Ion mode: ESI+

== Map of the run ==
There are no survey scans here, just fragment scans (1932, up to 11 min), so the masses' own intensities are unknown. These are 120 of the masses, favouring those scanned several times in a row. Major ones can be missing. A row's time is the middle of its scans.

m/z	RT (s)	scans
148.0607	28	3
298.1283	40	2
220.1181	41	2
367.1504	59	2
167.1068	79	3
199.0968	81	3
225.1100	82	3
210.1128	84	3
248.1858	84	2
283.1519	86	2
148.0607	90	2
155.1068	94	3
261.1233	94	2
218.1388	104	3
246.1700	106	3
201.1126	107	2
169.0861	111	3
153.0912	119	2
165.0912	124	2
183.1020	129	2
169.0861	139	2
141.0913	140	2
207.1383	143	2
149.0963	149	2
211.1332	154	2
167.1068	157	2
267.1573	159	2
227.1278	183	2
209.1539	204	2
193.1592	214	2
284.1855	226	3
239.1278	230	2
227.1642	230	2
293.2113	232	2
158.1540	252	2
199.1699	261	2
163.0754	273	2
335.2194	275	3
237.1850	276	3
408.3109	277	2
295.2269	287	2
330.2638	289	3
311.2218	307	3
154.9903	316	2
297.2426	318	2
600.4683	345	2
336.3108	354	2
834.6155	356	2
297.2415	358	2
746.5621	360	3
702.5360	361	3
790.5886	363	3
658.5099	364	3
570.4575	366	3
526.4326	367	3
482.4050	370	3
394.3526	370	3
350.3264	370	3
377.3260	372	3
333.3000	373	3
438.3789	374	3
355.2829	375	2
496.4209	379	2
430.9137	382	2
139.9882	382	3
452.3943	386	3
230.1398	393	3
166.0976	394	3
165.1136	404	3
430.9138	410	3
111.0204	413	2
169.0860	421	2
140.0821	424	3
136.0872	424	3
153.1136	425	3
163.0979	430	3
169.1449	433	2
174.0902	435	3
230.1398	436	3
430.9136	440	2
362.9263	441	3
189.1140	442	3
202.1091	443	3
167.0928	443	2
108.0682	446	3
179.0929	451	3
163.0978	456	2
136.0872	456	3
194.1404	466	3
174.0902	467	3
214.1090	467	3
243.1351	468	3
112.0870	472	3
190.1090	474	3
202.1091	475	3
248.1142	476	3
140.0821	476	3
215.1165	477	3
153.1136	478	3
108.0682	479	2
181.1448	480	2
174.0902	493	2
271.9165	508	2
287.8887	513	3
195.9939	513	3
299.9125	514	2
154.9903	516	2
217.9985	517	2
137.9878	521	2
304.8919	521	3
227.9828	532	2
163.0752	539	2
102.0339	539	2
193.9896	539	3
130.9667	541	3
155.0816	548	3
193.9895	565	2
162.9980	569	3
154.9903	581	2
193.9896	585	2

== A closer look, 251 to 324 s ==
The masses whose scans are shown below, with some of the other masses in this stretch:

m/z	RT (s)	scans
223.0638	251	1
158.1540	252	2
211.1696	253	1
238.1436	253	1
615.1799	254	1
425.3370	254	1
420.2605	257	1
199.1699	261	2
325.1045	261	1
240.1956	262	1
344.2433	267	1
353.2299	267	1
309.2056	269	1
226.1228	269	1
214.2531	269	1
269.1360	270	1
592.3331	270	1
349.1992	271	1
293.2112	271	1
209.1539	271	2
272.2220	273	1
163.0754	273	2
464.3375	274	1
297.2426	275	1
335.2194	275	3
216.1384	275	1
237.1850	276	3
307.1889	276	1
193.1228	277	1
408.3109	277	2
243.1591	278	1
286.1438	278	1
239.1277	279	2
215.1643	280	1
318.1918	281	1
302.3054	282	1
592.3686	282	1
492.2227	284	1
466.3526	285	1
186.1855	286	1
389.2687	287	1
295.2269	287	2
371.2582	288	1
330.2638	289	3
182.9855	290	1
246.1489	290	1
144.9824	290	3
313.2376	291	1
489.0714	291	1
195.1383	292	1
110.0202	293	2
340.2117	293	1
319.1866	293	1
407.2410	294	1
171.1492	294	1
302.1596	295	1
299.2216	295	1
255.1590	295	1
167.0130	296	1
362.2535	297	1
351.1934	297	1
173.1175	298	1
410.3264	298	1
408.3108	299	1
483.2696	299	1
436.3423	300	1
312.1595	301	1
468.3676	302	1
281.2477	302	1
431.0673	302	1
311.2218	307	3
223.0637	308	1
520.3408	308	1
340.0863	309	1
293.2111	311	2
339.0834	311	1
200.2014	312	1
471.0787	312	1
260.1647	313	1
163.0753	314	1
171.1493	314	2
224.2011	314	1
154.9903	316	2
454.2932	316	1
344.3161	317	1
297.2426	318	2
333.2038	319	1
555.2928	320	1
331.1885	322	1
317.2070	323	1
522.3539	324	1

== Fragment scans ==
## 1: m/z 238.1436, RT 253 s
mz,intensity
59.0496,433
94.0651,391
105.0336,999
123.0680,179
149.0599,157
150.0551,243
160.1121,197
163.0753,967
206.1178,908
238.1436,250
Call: Best ion formula, uncertain: C13H20NO3+. This ion alone may not settle the call.
Annotated peaks:
- 59.0496 = C3H7O+ loss of C10H13NO2
- 94.0651 = C6H8N+ loss of C7H12O3
- 105.0336 = C7H5O+ loss of C6H15NO2
- 123.0680 = C7H9NO+•
- 149.0599 = C9H9O2+ loss of C4H11NO
- 150.0551 = C8H8NO2+ loss of C5H12O
- 160.1121 = C11H14N+ loss of C2H6O3
- 163.0753 = C10H11O2+ loss of C3H9NO
- 206.1178 = C12H16NO2+ loss of CH4O
- 238.1436 = C13H20NO3+ precursor

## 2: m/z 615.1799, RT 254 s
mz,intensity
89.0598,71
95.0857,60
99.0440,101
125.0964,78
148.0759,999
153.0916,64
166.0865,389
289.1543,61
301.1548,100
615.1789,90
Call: Fragments with one fitting formula: 166.0865 C9H12NO2+, 153.0916 C9H13O2+, 125.0964 C8H13O+, 99.0440 C5H7O2+, 95.0857 C7H11+, 89.0598 C4H9O2+. Tentative formulas, best first: C27H32N2NaO13+ 0.48; C33H31N2O8S+ 0.14. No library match.

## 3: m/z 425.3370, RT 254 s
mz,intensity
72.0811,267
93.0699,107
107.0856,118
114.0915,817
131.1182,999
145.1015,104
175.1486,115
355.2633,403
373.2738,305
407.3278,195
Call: Best ion formula, uncertain: C24H45N2O4+. This ion alone may not settle the call.
Annotated peaks:
- 72.0811 = C4H10N+
- 93.0699 = C7H9+
- 107.0856 = C8H11+
- 114.0915 = C6H12NO+
- 131.1182 = C6H15N2O+
- 145.1015 = C11H13+
- 175.1486 = C13H19+
- 407.3278 = C24H43N2O3+ loss of H2O

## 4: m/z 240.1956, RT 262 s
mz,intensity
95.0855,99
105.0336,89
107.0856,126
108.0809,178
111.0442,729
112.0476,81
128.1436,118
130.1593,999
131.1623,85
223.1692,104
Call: The ion is C14H26NO2+. A better scan would help confirm this.
Annotated peaks:
- 95.0855 = C7H11+ loss of C7H15NO2
- 105.0336 = C7H5O+
- 107.0856 = C8H11+ loss of C6H15NO2
- 111.0442 = C6H7O2+ loss of C8H19N
- 223.1692 = C14H23O2+ loss of NH3

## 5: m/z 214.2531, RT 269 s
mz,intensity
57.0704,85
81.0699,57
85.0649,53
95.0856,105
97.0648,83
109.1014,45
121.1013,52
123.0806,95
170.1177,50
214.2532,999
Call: The ion is C14H32N+.

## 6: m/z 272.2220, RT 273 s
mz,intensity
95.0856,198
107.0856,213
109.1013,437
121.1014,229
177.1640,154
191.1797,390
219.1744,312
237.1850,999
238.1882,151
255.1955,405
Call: Likely formula C15H26O3 ([M+NH4]+, ion C15H30NO3+).
Annotated peaks:
- 95.0856 = C7H11+ loss of C8H19NO3
- 107.0856 = C8H11+
- 109.1013 = C8H13+ loss of C7H17NO3
- 121.1014 = C9H13+
- 177.1640 = C13H21+
- 191.1797 = C14H23+
- 219.1744 = C15H23O+ loss of 2 H2O + NH3
- 237.1850 = C15H25O2+ loss of H2O + NH3
- 255.1955 = C15H27O3+ loss of NH3

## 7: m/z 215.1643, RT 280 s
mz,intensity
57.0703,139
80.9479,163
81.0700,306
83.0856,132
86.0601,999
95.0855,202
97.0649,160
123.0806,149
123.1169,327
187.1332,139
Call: The ion is C12H23O3+.
Annotated peaks:
- 57.0703 = C4H9+ loss of C8H14O3
- 81.0700 = C6H9+ loss of C6H14O3
- 83.0856 = C6H11+ loss of C6H12O3
- 95.0855 = C7H11+ loss of C5H12O3
- 97.0649 = C6H9O+ loss of C6H14O2
- 123.1169 = C9H15+ loss of C3H8O3
- 187.1332 = C10H19O3+ loss of C2H4

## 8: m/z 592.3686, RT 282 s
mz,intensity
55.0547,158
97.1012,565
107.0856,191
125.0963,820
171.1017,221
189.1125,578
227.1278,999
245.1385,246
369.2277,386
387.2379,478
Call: Likely formula C29H50O11 ([M+NH4]+, ion C29H54NO11+).
Annotated peaks:
- 55.0547 = C4H7+
- 97.1012 = C7H13+
- 107.0856 = C8H11+
- 125.0963 = C8H13O+
- 171.1017 = C9H15O3+
- 189.1125 = C9H17O4+
- 227.1278 = C12H19O4+
- 245.1385 = C12H21O5+
- 369.2277 = C20H33O6+
- 387.2379 = C20H35O7+

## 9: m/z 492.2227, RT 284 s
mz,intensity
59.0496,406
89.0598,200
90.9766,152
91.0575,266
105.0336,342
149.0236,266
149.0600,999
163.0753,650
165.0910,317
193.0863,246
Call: Best ion formula, uncertain: C25H34NO9+.
Ranked candidates for C25H30O9 [M+NH4]+:
- O=C(OCCOCCOCCOCCOCCOC(=O)c1ccccc1)C(=O)c1ccccc1: 0.19
- something else: 0.81
Annotated peaks:
- 59.0496 = C3H7O+
- 89.0598 = C4H9O2+
- 105.0336 = C7H5O+
- 149.0236 = C8H5O3+
- 149.0600 = C9H9O2+
- 163.0753 = C10H11O2+
- 165.0910 = C10H13O2+
- 193.0863 = C11H13O3+

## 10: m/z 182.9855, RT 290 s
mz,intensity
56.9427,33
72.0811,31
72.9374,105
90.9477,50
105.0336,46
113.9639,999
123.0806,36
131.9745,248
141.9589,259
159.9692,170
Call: Likely inorganic or metal-containing ion.

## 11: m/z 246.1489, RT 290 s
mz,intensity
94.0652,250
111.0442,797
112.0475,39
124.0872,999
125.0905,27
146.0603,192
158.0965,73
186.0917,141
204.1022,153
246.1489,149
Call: Likely formula C15H19NO2 ([M+H]+, ion C15H20NO2+). A better scan would help confirm this.
Annotated peaks:
- 94.0652 = C6H8N+ loss of C9H12O2
- 111.0442 = C6H7O2+ loss of C9H13N
- 146.0603 = C9H8NO+ loss of C6H12O
- 158.0965 = C11H12N+ loss of C4H8O2
- 186.0917 = C12H12NO+ loss of C3H8O
- 204.1022 = C12H14NO2+ loss of C3H6
- 246.1489 = C15H20NO2+ precursor

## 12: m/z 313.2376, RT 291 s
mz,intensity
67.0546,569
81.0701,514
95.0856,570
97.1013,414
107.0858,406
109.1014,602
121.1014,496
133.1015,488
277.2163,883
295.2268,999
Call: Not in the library, but it fragments like FA 18:2;O offset by +15.9949 = +O. (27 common, 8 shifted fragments) So [M+H]+ of C18H32O4. The scaffold is a hypothesis.
Annotated peaks:
- 67.0546 = C5H7+
- 81.0701 = C6H9+
- 95.0856 = C7H11+
- 97.1013 = C7H13+
- 107.0858 = C8H11+
- 109.1014 = C8H13+
- 121.1014 = C9H13+ loss of C9H20O4
- 133.1015 = C10H13+
- 277.2163 = C18H29O2+ loss of 2 H2O
- 295.2268 = C18H31O3+ loss of H2O

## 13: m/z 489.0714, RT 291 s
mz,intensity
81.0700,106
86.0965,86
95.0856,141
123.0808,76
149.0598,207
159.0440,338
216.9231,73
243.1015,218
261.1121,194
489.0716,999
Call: Fragments with one fitting formula: 123.0808 C8H11O+, 95.0856 C7H11+, 86.0965 C5H12N+, 81.0700 C6H9+. Often a marker: 86.0965 (leucine or isoleucine immonium); isomers are possible. Tentative formulas, best first: C20H17N4O9S+ 0.25. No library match.

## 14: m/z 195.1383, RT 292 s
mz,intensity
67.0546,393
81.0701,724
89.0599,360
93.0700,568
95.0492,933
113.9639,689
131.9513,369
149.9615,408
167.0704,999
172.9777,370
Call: Likely formula C12H18O2 ([M+H]+, ion C12H19O2+).
Annotated peaks:
- 67.0546 = C5H7+ loss of C7H12O2
- 81.0701 = C6H9+ loss of C6H10O2
- 93.0700 = C7H9+ loss of C5H10O2
- 95.0492 = C6H7O+ loss of C6H12O

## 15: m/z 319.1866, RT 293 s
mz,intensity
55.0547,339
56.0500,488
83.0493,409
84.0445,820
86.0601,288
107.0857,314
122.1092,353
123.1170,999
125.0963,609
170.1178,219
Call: Likely formula C14H23NO6 ([M+NH4]+, ion C14H27N2O6+). Likely class: Fatty Acyls. This ion alone may not settle the call.
Annotated peaks:
- 55.0547 = C4H7+
- 56.0500 = C3H6N+
- 83.0493 = C5H7O+
- 84.0445 = C4H6NO+
- 86.0601 = C4H8NO+
- 107.0857 = C8H11+
- 123.1170 = C9H15+ loss of C5H12N2O6
- 125.0963 = C8H13O+ loss of C6H14N2O5
- 170.1178 = C9H16NO2+ loss of C5H11NO4

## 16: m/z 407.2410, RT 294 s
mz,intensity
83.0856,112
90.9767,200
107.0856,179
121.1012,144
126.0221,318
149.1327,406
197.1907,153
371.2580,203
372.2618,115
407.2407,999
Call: Fragments with one fitting formula: 149.1327 C11H17+, 121.1012 C9H13+, 107.0856 C8H11+, 83.0856 C6H11+. No formula scored well. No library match.

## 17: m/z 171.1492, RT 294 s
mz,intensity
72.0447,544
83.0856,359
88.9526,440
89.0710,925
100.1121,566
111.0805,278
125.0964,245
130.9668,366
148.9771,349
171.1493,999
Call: Likely formula C9H18N2O ([M+H]+, ion C9H19N2O+).
Annotated peaks:
- 72.0447 = C3H6NO+ loss of C6H13N
- 83.0856 = C6H11+ loss of C3H8N2O
- 89.0710 = C3H9N2O+ loss of C6H10
- 100.1121 = C6H14N+ loss of C3H5NO
- 111.0805 = C7H11O+ loss of C2H8N2
- 125.0964 = C8H13O+ loss of CH6N2
- 171.1493 = C9H19N2O+ precursor

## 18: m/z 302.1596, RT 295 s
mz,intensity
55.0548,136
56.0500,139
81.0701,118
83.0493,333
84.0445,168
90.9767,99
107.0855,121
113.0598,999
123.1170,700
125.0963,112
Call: Appears at about the same time as scan 15, and together they fit one molecule, C14H23NO6, as [M+NH4]+ there and [M+H]+ here. The ion is then C14H24NO6+.
Annotated peaks:
- 55.0548 = C4H7+
- 81.0701 = C6H9+
- 83.0493 = C5H7O+
- 107.0855 = C8H11+ loss of C6H13NO6
- 113.0598 = C6H9O2+ loss of C8H15NO4
- 123.1170 = C9H15+ loss of C5H9NO6
- 125.0963 = C8H13O+ loss of C6H11NO5

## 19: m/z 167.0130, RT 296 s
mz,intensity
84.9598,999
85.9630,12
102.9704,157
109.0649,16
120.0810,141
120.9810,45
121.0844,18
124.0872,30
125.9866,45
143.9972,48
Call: Likely calcium adduct ion: CaC5H7N2O2+.

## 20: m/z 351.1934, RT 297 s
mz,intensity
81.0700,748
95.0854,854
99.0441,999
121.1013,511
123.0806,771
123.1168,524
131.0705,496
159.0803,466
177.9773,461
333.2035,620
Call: Best ion formula, uncertain: C18H32KO4+. This ion alone may not settle the call.
Annotated peaks:
- 81.0700 = C6H9+
- 95.0854 = C7H11+
- 99.0441 = C5H7O2+
- 121.1013 = C9H13+
- 123.0806 = C8H11O+
- 123.1168 = C9H15+
- 131.0705 = C6H11O3+
- 159.0803 = C11H11O+

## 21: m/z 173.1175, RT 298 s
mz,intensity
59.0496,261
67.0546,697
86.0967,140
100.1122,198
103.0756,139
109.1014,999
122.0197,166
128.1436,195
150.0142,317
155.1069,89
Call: Precursor loses CH2O2 + H2O to 109.1014. Fragments with one fitting formula: 155.1069 C9H15O2+, 109.1014 C8H13+, 103.0756 C5H11O2+, 100.1122 C6H14N+, 67.0546 C5H7+, 59.0496 C3H7O+. No formula scored well. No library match.

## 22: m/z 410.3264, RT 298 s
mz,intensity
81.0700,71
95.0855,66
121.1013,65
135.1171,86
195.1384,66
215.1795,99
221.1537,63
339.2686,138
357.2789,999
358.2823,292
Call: The ion is C24H44NO4+. Likely class: Steroids and steroid derivatives.
Annotated peaks:
- 81.0700 = C6H9+
- 95.0855 = C7H11+
- 121.1013 = C9H13+
- 135.1171 = C10H15+
- 195.1384 = C12H19O2+
- 215.1795 = C16H23+
- 221.1537 = C14H21O2+ loss of C10H23NO2
- 339.2686 = C24H35O+
- 357.2789 = C24H37O2+ loss of 2 H2O + NH3

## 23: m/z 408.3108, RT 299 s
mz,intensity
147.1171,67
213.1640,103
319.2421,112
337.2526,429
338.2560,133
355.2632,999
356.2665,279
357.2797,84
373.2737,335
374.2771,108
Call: [M+NH4]+ of C24H38O4; a weak lead is 7alpha-hydroxy-3-oxo-5beta-cholan-24-oate, CC(CCC(=O)O)C1CCC2C3C(O)CC4CC(=O)CCC4(C)C3CCC12C or something close to it. Likely class: Steroids and steroid derivatives.
Ranked candidates for C24H38O4 [M+NH4]+:
- 7alpha-hydroxy-3-oxo-5beta-cholan-24-oate, CC(CCC(=O)O)C1CCC2C3C(O)CC4CC(=O)CCC4(C)C3CCC12C: 0.42
- 12alpha-hydroxy-3-oxo-5beta-cholan-24-oate, CC(CCC(=O)O)C1CCC2C3CCC4CC(=O)CCC4(C)C3CC(O)C12C: 0.24
- 3beta-Hydroxy-11-oxo-5beta-cholan-24-oic Acid, CC(CCC(=O)O)C1CCC2C3CCC4CC(O)CCC4(C)C3C(=O)CC12C: 0.06
- CC(CCC(=O)O)C1CCC2C3CC(=O)C4CC(O)CCC4(C)C3CCC12C: 0.05
- something else: 0.23
Annotated peaks:
- 147.1171 = C11H15+
- 213.1640 = C16H21+
- 319.2421 = C24H31+
- 337.2526 = C24H33O+
- 355.2632 = C24H35O2+ loss of 2 H2O + NH3
- 373.2737 = C24H37O3+ loss of H2O + NH3

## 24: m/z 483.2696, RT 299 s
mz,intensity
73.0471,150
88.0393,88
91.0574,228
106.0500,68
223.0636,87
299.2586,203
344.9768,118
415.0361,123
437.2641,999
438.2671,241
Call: Precursor loses CH2O2 to 437.2641. Tentative formulas, best first: C24H39N2O8+ 0.51. If C24H39N2O8+: fragment formulas: 437.2641 C23H37N2O6+, 299.2586 C18H35O3+, 106.0500 C3H8NO3+, 88.0393 C3H6NO2+. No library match.

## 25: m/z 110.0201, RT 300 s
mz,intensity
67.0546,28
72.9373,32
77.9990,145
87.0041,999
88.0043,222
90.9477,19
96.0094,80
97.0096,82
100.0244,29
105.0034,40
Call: Likely inorganic or metal-containing ion.

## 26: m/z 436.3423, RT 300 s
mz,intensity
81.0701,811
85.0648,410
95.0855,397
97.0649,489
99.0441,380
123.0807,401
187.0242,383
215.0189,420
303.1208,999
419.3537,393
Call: Best ion formula, uncertain: C26H46NO4+.

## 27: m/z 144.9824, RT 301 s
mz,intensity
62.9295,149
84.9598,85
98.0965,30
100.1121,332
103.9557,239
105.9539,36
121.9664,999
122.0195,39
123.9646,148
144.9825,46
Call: Likely inorganic or metal-containing ion. A better scan would help confirm this.

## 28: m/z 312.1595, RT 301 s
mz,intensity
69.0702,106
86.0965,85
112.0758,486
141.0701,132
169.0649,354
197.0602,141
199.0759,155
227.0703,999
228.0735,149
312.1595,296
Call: [M+H]+ of C19H21NO3, probably Piperettine, O=C(C=CC=CC=Cc1ccc2c(c1)OCO2)N1CCCCC1. Likely class: Benzodioxoles.
Ranked candidates for C19H21NO3 [M+H]+:
- Piperettine, O=C(C=CC=CC=Cc1ccc2c(c1)OCO2)N1CCCCC1: 0.71
- something else: 0.29
Annotated peaks:
- 69.0702 = C5H9+
- 86.0965 = C5H12N+ (piece *N1CCCCC1)
- 112.0758 = C6H10NO+ (piece *C(=O)N1CCCCC1)
- 141.0701 = C11H9+ loss of C8H13NO3
- 169.0649 = C12H9O+ loss of C7H13NO2
- 197.0602 = C13H9O2+ loss of C6H13NO
- 199.0759 = C13H11O2+ (piece *C=CC=CC=Cc1ccc2c(c1)OCO2)
- 227.0703 = C14H11O3+ (piece *C(=O)C=CC=CC=Cc1ccc2c(c1)OCO2)
- 312.1595 = C19H22NO3+ precursor

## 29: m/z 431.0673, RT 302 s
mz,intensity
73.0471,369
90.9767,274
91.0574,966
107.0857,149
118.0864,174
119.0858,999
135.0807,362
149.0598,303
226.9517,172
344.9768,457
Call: Fragments with one fitting formula: 135.0807 C9H11O+, 119.0858 C9H11+, 118.0864 C5H12NO2+, 107.0857 C8H11+. No formula scored well. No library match.

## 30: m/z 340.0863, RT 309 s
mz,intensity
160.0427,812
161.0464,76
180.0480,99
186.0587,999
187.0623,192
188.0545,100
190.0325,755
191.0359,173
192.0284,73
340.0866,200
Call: [M+H]+ of C15H18N2O3S2; a weak lead is CN1C(C(=O)O)CSC1C1CCSC(c2ccccc2O)=N1 or something close to it. Likely class: Carboxylic acids and derivatives. What was isolated is the M+1 isotope of that ion.

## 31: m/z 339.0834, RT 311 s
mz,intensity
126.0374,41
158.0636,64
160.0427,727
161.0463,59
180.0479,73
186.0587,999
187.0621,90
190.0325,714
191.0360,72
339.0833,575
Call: Level 3: C15H18N2O3S2 | [M+H]+ | Pyochelin Methyl Ester or isomer | C1SC(C2CSC(c3ccccc3O)=N2)N(C)C1C(=O)OC. Compound class: Organic acids and derivatives / Carboxylic acids and derivatives.
Annotated peaks:
- 126.0374 = C6H8NS+
- 158.0636 = C7H12NOS+ loss of C8H7NO2S
- 160.0427 = C6H10NO2S+ loss of C9H9NOS
- 180.0479 = C9H10NOS+ loss of C6H9NO2S
- 186.0587 = C8H12NO2S+ loss of C7H7NOS
- 190.0325 = C10H8NOS+ loss of C5H11NO2S
- 339.0833 = C15H19N2O3S2+ precursor

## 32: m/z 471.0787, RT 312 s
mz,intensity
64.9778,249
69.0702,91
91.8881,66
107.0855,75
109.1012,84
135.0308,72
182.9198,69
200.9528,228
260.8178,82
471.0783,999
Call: Fragments with one fitting formula: 135.0308 C5H3N4O+, 109.1012 C8H13+, 107.0855 C8H11+, 69.0702 C5H9+. No formula scored well. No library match.

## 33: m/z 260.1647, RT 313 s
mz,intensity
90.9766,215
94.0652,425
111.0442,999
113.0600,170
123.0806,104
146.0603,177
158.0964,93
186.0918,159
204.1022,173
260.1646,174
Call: The ion is C16H22NO2+.
Annotated peaks:
- 94.0652 = C6H8N+ loss of C10H14O2
- 111.0442 = C6H7O2+ loss of C10H15N
- 113.0600 = C6H9O2+ loss of C10H13N
- 123.0806 = C8H11O+ loss of C8H11NO
- 146.0603 = C9H8NO+ loss of C7H14O
- 158.0964 = C11H12N+ loss of C5H10O2
- 186.0918 = C12H12NO+ loss of C4H10O
- 204.1022 = C12H14NO2+ loss of C4H8
- 260.1646 = C16H22NO2+ precursor

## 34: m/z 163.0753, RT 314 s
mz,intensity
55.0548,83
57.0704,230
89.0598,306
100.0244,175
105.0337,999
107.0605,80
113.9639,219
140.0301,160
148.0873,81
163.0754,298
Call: The ion is C10H11O2+. A better scan would help confirm this.

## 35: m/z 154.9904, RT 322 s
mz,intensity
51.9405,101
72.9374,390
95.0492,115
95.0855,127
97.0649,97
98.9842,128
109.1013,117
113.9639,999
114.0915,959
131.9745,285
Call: Likely iron adduct ion: FeC4H7N2O+.

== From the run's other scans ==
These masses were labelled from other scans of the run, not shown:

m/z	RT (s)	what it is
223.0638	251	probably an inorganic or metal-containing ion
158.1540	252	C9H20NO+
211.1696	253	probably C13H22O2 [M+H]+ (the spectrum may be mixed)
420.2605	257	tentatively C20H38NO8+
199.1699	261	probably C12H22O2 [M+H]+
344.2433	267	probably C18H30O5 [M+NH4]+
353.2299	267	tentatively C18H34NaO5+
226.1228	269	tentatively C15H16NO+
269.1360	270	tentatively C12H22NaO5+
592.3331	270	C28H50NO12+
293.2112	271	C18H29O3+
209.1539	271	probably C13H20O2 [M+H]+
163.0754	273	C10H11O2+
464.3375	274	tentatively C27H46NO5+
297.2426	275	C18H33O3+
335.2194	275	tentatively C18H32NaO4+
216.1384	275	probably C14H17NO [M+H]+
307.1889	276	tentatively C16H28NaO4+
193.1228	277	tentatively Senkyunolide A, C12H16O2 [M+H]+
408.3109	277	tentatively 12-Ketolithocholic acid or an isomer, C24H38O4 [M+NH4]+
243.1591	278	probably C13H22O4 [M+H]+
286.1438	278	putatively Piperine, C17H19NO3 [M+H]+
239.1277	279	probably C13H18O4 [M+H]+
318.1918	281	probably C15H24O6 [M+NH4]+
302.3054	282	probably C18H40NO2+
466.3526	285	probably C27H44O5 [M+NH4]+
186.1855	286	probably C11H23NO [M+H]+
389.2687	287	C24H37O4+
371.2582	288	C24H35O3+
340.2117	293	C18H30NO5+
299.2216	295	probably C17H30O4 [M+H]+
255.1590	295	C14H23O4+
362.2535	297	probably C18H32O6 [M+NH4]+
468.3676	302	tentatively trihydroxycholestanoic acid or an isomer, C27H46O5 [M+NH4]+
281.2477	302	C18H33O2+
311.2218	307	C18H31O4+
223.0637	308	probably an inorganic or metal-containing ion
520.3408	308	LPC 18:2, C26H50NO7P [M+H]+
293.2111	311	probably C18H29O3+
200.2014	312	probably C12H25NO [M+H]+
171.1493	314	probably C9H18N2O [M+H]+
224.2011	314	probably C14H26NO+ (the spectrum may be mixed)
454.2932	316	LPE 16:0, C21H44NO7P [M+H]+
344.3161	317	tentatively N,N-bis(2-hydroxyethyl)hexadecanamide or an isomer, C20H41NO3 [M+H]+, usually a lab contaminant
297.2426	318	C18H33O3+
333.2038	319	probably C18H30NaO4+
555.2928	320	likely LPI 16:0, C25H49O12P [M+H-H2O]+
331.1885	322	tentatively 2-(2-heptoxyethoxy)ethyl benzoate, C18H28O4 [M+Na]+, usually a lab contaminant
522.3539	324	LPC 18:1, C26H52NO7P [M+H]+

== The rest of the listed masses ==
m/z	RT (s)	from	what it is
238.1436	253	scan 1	tentatively C13H20NO3+
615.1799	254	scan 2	no label
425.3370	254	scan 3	tentatively C24H45N2O4+
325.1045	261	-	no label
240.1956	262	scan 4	probably C14H26NO2+
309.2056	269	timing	probably [M+H-H2O]+ of the molecule that gives 344.2433 (C18H30O5)
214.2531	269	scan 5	probably C14H32N+
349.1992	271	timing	probably [M+Na]+ of the molecule that gives 344.2433 (C18H30O5)
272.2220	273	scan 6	probably C15H26O3 [M+NH4]+
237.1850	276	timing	probably [M+H-H2O]+ of the molecule that gives 272.2220 (C15H26O3)
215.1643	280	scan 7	C12H23O3+
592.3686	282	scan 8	probably C29H50O11 [M+NH4]+
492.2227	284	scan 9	tentatively C25H34NO9+
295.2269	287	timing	probably [M+H-H2O]+ of the molecule that gives 313.2376 (C18H32O4)
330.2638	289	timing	probably [M+NH4]+ of the molecule that gives 313.2376 (C18H32O4)
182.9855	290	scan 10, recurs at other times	probably an inorganic or metal-containing ion (perhaps background, or a peak's tail)
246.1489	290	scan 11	probably C15H19NO2 [M+H]+
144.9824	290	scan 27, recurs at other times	probably an inorganic or metal-containing ion (perhaps background, or a peak's tail)
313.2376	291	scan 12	probably C18H32O4 [M+H]+
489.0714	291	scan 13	no label
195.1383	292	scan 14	probably C12H18O2 [M+H]+
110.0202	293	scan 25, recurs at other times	probably an inorganic or metal-containing ion (perhaps background, or a peak's tail)
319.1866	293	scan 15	probably C14H23NO6 [M+NH4]+
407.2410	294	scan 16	no label
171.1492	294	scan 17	probably C9H18N2O [M+H]+
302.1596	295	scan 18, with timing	probably [M+H]+ of the molecule that gives 319.1866 (C14H23NO6)
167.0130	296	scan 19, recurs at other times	probably a calcium adduct ion (perhaps background, or a peak's tail)
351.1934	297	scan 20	tentatively C18H32KO4+
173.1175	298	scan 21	no label
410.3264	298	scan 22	C24H44NO4+
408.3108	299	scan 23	tentatively 7alpha-hydroxy-3-oxo-5beta-cholan-24-oate or an isomer, C24H38O4 [M+NH4]+
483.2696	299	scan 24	no label
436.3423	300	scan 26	tentatively C26H46NO4+
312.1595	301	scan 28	likely Piperettine, C19H21NO3 [M+H]+
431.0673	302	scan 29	no label
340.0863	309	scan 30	perhaps an isotope peak of C15H19N2O3S2+
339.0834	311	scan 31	tentatively Pyochelin Methyl Ester or an isomer, C15H18N2O3S2 [M+H]+
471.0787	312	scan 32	no label
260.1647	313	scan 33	C16H22NO2+
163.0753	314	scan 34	probably C10H11O2+
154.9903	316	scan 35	probably an iron adduct ion
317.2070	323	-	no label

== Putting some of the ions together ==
- At 267 s, 3 masses probably come from one molecule, C18H30O5: 344.2433 [M+NH4]+, 349.1992 [M+Na]+ and 309.2056 [M+H-H2O]+.
- At 273 s, 2 masses probably come from one molecule, C15H26O3: 272.2220 [M+NH4]+ and 237.1850 [M+H-H2O]+.
- At 291 s, 3 masses probably come from one molecule, C18H32O4: 313.2376 [M+H]+, 330.2638 [M+NH4]+ and 295.2269 [M+H-H2O]+.
- At 293 s, 2 masses probably come from one molecule, C14H23NO6: 319.1866 [M+NH4]+ and 302.1596 [M+H]+.